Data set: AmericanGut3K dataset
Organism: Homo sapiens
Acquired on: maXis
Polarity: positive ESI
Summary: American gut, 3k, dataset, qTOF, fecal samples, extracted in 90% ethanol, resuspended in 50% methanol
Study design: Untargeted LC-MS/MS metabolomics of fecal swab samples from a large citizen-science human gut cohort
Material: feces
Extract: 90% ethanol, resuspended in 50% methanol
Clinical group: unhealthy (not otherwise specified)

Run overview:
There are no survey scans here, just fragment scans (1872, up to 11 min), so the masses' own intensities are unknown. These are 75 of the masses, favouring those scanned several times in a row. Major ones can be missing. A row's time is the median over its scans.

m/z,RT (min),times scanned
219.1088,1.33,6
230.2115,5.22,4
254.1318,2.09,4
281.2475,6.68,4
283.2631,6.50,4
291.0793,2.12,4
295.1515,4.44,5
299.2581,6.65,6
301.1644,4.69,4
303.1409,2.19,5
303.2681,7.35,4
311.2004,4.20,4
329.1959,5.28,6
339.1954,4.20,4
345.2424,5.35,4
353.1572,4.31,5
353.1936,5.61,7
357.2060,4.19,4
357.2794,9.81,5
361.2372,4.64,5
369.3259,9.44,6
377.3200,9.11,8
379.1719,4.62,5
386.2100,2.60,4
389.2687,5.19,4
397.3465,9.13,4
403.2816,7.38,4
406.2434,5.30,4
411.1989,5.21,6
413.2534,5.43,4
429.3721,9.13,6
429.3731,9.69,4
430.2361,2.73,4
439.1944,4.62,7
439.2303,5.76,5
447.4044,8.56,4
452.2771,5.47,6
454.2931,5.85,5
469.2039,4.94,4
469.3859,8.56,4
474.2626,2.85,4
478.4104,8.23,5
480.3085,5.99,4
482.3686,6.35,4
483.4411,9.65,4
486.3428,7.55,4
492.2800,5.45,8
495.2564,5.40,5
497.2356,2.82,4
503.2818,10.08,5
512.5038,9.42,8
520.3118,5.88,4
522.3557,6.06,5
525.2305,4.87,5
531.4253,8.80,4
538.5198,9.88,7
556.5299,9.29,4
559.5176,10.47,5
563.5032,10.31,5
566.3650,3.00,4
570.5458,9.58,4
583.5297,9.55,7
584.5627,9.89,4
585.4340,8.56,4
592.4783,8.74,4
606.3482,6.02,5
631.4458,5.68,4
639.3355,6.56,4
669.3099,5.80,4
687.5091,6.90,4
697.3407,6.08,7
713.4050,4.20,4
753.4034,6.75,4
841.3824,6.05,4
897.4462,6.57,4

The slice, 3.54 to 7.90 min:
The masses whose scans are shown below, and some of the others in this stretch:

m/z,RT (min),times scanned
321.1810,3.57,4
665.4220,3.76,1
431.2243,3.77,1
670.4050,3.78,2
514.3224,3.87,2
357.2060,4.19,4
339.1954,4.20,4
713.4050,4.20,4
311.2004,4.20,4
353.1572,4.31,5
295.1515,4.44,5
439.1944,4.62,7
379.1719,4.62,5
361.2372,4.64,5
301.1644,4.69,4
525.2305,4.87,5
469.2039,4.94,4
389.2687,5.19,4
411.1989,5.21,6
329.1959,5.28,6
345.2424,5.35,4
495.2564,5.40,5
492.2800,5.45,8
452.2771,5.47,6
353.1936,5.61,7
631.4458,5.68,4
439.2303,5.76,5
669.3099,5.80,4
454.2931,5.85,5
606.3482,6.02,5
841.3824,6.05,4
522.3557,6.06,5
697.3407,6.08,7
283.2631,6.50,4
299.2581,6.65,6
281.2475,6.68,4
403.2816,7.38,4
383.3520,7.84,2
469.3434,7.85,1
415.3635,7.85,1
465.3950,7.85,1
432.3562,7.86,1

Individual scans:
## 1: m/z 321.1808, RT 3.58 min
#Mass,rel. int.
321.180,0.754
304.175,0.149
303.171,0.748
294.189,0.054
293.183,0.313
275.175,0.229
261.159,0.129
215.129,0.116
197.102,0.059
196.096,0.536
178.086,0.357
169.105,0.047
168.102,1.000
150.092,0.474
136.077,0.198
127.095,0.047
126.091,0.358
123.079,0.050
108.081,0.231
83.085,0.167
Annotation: Ion C17H25N2O4+, likely [M+H]+ of C17H24N2O4; structure open. (p = 0.90).
Peak assignments: 83.085: C6H11+; 108.081: C7H10N+; 126.091: C7H12NO+ (C10H13NO3 lost); 150.092: C9H12NO+ (C8H13NO3 lost); 168.102: C9H14NO2+ (C8H11NO2 lost); 178.086: C10H12NO2+ (C7H13NO2 lost); 196.096: C10H14NO3+ (C7H11NO lost); 215.129: C11H19O4+ (C6H6N2 lost); 261.159: C15H21N2O2+ (C2H4O2 lost); 275.175: C16H23N2O2+ (CH2O2 lost); 303.171: C17H23N2O3+ (H2O lost); 321.180: C17H25N2O4+ (precursor)

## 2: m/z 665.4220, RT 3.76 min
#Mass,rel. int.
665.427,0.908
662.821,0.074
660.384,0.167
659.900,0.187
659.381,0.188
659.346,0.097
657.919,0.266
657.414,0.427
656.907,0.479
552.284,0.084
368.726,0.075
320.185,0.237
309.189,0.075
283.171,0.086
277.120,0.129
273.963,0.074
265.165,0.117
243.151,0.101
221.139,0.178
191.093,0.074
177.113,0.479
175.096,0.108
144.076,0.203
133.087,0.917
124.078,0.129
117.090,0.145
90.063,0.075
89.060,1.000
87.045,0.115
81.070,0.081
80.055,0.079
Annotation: Tentative composition C32H66KO11+. A better scan would help confirm this.

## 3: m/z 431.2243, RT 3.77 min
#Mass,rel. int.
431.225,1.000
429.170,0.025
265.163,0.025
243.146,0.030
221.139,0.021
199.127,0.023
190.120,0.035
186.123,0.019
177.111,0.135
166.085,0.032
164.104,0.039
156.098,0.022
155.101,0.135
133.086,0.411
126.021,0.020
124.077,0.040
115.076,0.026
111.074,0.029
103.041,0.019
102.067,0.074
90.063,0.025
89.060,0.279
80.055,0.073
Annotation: Tentative composition C19H36NaO9+. This ion alone may not settle the call. (p = 0.59).
Peak assignments: 89.060: C4H9O2+; 115.076: C6H11O2+; 133.086: C6H13O3+; 177.111: C8H17O4+; 265.163: C12H25O6+ (C7H11NaO3 lost); 431.225: C19H36NaO9+ (precursor)

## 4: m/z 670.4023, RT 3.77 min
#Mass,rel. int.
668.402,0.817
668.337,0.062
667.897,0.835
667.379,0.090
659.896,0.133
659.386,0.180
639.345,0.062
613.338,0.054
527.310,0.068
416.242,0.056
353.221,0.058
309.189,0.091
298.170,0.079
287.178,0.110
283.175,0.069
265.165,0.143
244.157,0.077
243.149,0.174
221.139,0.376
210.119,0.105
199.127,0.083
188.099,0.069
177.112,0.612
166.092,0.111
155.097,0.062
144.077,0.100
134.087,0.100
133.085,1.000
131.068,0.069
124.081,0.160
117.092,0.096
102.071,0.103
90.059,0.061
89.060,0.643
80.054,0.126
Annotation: Tentative composition C31H60NO14+. A better scan would help confirm this.

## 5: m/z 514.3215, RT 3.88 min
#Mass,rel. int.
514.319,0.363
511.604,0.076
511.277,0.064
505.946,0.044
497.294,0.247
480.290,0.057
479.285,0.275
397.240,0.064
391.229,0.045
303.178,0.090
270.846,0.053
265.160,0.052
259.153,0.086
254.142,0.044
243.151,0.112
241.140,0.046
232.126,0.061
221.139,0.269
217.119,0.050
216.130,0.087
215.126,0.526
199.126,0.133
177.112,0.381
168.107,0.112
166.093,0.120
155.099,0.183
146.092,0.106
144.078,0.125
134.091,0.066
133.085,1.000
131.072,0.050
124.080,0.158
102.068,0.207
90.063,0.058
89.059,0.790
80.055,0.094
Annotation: Ion C23H48NO11+, likely [M+NH4]+ of C23H44O11; structure open. (p = 0.90).
Peak assignments: 89.059: C4H9O2+; 133.085: C6H13O3+; 177.112: C8H17O4+; 221.139: C10H21O5+; 259.153: C13H23O5+; 265.160: C19H21O+; 397.240: C18H37O9+ (C5H11NO2 lost); 479.285: C23H43O10+ (H2O + NH3 lost); 497.294: C23H45O11+ (NH3 lost); 514.319: C23H48NO11+ (precursor)
Candidates for C23H44O11 [M+NH4]+, with the chance of each: 0.18 O=C(O)CCCCCCCC(=O)OCCOCCOCCOCCOCCOCCOCCO (in silico); 0.82 other

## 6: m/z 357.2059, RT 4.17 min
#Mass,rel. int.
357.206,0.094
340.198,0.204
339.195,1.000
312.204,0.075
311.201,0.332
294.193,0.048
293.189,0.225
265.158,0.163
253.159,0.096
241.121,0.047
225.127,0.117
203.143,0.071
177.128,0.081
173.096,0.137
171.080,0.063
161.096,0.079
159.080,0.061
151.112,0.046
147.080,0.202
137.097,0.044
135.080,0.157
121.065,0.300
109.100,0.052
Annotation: Composition C22H29O4+; not identified further. (p = 1.00).
Peak assignments: 109.100: C8H13+; 121.065: C8H9O+; 135.080: C9H11O+; 137.097: C9H13O+; 147.080: C10H11O+; 151.112: C10H15O+; 159.080: C11H11O+ (C11H18O3 lost); 161.096: C11H13O+ (C11H16O3 lost); 171.080: C12H11O+ (C10H18O3 lost); 173.096: C12H13O+ (C10H16O3 lost); 177.128: C12H17O+ (C10H12O3 lost); 203.143: C14H19O+ (C8H10O3 lost); 225.127: C16H17O+ (C6H12O3 lost); 241.121: C16H17O2+ (C6H12O2 lost); 253.159: C18H21O+ (C4H8O3 lost); 265.158: C19H21O+ (C3H8O3 lost); 293.189: C21H25O+ (CH2O2 + H2O lost); 311.201: C21H27O2+ (CH2O2 lost); 339.195: C22H27O3+ (H2O lost); 357.206: C22H29O4+ (precursor)

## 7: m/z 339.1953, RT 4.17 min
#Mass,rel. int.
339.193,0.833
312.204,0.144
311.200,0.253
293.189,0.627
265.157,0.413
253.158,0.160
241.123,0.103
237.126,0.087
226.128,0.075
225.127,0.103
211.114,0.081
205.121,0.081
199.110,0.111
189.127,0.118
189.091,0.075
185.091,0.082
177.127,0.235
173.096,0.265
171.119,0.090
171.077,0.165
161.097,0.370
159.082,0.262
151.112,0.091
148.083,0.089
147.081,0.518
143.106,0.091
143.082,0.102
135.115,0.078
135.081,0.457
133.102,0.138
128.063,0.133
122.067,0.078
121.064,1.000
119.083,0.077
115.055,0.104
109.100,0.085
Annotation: Composition C22H27O3+; not identified further. (p = 1.00).
Peak assignments: 109.100: C8H13+; 121.064: C8H9O+; 135.081: C9H11O+; 143.106: C8H15O2+ (C14H12O lost); 147.081: C10H11O+ (C12H16O2 lost); 161.097: C11H13O+ (C11H14O2 lost); 173.096: C12H13O+ (C10H14O2 lost); 177.127: C12H17O+ (C10H10O2 lost); 189.091: C12H13O2+ (C10H14O lost); 189.127: C13H17O+ (C9H10O2 lost); 199.110: C14H15O+ (C8H12O2 lost); 205.121: C13H17O2+ (C9H10O lost); 225.127: C16H17O+ (C6H10O2 lost); 237.126: C17H17O+ (C5H10O2 lost); 241.123: C16H17O2+ (C6H10O lost); 253.158: C18H21O+ (C4H6O2 lost); 265.157: C19H21O+ (C3H6O2 lost); 293.189: C21H25O+ (CH2O2 lost); 311.200: C21H27O2+ (CO lost); 339.193: C22H27O3+ (precursor)

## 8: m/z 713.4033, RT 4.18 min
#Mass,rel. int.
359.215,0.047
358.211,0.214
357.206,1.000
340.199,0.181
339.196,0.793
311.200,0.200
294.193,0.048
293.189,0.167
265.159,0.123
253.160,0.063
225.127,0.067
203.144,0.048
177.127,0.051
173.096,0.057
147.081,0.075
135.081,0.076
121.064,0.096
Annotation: Composition C44H57O8+; not identified further. (p = 0.94).
Peak assignments: 121.064: C8H9O+; 135.081: C9H11O+; 173.096: C12H13O+; 177.127: C12H17O+; 225.127: C16H17O+; 265.159: C19H21O+; 293.189: C21H25O+; 311.200: C21H27O2+; 339.196: C22H27O3+; 357.206: C22H29O4+

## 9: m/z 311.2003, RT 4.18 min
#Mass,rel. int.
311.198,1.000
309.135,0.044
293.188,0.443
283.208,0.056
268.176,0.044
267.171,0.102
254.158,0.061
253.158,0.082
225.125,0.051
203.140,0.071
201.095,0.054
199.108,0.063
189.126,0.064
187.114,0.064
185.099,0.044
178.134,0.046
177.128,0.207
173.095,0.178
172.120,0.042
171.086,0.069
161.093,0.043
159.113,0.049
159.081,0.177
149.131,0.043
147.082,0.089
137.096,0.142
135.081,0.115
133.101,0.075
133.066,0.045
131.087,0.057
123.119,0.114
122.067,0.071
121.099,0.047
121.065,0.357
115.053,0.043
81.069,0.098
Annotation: Composition C21H27O2+; not identified further. May be an in-source fragment. (p = 1.00).
Peak assignments: 81.069: C6H9+; 115.053: C9H7+ (C12H20O2 lost); 121.065: C8H9O+ (C13H18O lost); 133.101: C10H13+ (C11H14O2 lost); 135.081: C9H11O+ (C12H16O lost); 137.096: C9H13O+ (C12H14O lost); 173.095: C12H13O+ (C9H14O lost); 177.128: C12H17O+ (C9H10O lost); 189.126: C13H17O+ (C8H10O lost); 253.158: C18H21O+ (C3H6O lost); 293.188: C21H25O+ (H2O lost); 311.198: C21H27O2+ (precursor)

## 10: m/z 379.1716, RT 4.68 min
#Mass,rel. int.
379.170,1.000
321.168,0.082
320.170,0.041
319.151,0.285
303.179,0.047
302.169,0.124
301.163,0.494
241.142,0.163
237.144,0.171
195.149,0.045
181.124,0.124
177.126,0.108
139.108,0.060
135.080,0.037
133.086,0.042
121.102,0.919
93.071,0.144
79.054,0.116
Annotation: Ion C18H28NaO7+, likely [M+Na]+ of C18H28O7; structure open. (p = 0.95).
Peak assignments: 79.054: C6H7+; 121.102: C9H13+; 133.086: C6H13O3+; 135.080: C9H11O+; 139.108: C7H16NaO+; 177.126: C12H17O+; 237.144: C12H22NaO3+ (C6H6O4 lost); 303.179: C15H27O6+ (C3HNaO lost); 319.151: C16H24NaO5+ (C2H4O2 lost); 379.170: C18H28NaO7+ (precursor)

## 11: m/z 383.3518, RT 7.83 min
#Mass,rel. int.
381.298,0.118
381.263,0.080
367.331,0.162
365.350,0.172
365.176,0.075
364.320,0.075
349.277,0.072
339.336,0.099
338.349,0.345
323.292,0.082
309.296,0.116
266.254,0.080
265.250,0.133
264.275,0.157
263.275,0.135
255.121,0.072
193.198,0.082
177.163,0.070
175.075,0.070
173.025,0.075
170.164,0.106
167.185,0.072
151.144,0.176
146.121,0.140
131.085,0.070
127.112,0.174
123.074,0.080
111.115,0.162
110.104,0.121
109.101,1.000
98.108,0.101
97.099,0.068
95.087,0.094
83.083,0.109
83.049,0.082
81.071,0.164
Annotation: Tentative composition C24H47O3+.

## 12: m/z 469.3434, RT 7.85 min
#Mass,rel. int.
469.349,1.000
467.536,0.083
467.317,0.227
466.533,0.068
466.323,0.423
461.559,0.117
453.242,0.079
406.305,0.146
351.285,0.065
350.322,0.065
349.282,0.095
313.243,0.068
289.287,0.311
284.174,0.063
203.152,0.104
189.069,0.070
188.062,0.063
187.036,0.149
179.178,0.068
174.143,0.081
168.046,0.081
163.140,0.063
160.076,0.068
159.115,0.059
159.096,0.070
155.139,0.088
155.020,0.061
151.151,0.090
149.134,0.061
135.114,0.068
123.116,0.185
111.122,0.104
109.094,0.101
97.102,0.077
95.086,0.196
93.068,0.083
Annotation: Fragments with one fitting formula: 123.116 C9H15+, 97.102 C7H13+.

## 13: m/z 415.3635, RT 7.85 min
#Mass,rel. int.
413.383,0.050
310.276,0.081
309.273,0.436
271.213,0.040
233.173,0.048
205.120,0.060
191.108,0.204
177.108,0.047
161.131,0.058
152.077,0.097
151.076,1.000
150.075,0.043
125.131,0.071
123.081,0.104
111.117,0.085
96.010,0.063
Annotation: Fragments with one fitting formula: 161.131 C12H17+, 151.076 C9H11O2+, 125.131 C9H17+, 111.117 C8H15+.

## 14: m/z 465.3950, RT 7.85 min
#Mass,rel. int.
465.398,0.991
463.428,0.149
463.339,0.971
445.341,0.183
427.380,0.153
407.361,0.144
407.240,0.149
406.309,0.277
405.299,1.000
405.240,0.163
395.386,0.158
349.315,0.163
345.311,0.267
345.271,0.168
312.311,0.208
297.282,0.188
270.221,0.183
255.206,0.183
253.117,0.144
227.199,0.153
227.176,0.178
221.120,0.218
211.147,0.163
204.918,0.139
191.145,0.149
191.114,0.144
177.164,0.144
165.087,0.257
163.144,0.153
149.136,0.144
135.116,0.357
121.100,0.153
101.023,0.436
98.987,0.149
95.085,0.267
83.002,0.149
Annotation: Fragments with one fitting formula: 135.116 C10H15+, 121.100 C9H13+, 101.023 C4H5O3+, 95.085 C7H11+.

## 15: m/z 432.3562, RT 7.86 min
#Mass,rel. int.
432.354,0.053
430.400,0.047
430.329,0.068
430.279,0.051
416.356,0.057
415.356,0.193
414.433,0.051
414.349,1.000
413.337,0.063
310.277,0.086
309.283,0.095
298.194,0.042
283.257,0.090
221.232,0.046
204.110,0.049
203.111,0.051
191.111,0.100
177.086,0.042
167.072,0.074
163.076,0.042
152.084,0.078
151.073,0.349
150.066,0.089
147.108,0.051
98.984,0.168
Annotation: Tentative composition C26H46N3O2+. A better scan would help confirm this. (p = 0.68).
Peak assignments: 150.066: C7H8N3O+; 151.073: C7H9N3O+•; 163.076: C10H11O2+; 414.349: C26H44N3O+ (H2O lost); 415.356: C26H45N3O+•; 432.354: C26H46N3O2+ (precursor)

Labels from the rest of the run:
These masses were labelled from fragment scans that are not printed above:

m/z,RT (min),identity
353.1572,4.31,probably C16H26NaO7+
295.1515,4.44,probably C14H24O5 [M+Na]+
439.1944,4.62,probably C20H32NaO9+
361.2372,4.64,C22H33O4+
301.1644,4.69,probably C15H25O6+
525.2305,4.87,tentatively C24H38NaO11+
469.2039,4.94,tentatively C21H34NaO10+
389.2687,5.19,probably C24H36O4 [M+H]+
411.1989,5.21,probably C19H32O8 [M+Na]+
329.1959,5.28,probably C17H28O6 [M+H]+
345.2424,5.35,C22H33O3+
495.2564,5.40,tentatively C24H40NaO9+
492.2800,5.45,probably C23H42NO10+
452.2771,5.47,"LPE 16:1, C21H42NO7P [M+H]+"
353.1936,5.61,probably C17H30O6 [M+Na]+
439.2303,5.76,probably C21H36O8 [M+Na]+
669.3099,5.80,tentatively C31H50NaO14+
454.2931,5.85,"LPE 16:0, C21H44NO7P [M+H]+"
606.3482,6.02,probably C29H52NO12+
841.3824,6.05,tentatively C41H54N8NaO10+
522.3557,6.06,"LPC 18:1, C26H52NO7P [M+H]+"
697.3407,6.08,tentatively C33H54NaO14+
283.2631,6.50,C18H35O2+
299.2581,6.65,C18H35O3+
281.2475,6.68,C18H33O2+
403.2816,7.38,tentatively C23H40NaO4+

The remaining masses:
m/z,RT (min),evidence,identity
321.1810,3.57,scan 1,probably C17H24N2O4 [M+H]+
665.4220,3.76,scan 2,tentatively C32H66KO11+
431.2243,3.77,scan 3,"tentatively C19H36NaO9+, in a PEG-type series, so probably a contaminant"
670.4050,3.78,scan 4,"tentatively C31H60NO14+, in a PEG-type series, so probably a contaminant"
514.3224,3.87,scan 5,probably C23H44O11 [M+NH4]+
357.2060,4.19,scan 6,C22H29O4+
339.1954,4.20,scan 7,C22H27O3+
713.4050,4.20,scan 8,C44H57O8+
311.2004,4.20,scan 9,C21H27O2+
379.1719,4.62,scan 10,probably C18H28O7 [M+Na]+
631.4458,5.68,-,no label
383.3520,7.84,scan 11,tentatively C24H47O3+
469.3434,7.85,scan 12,no label
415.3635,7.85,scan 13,no label
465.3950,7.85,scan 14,no label
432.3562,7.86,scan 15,tentatively C26H46N3O2+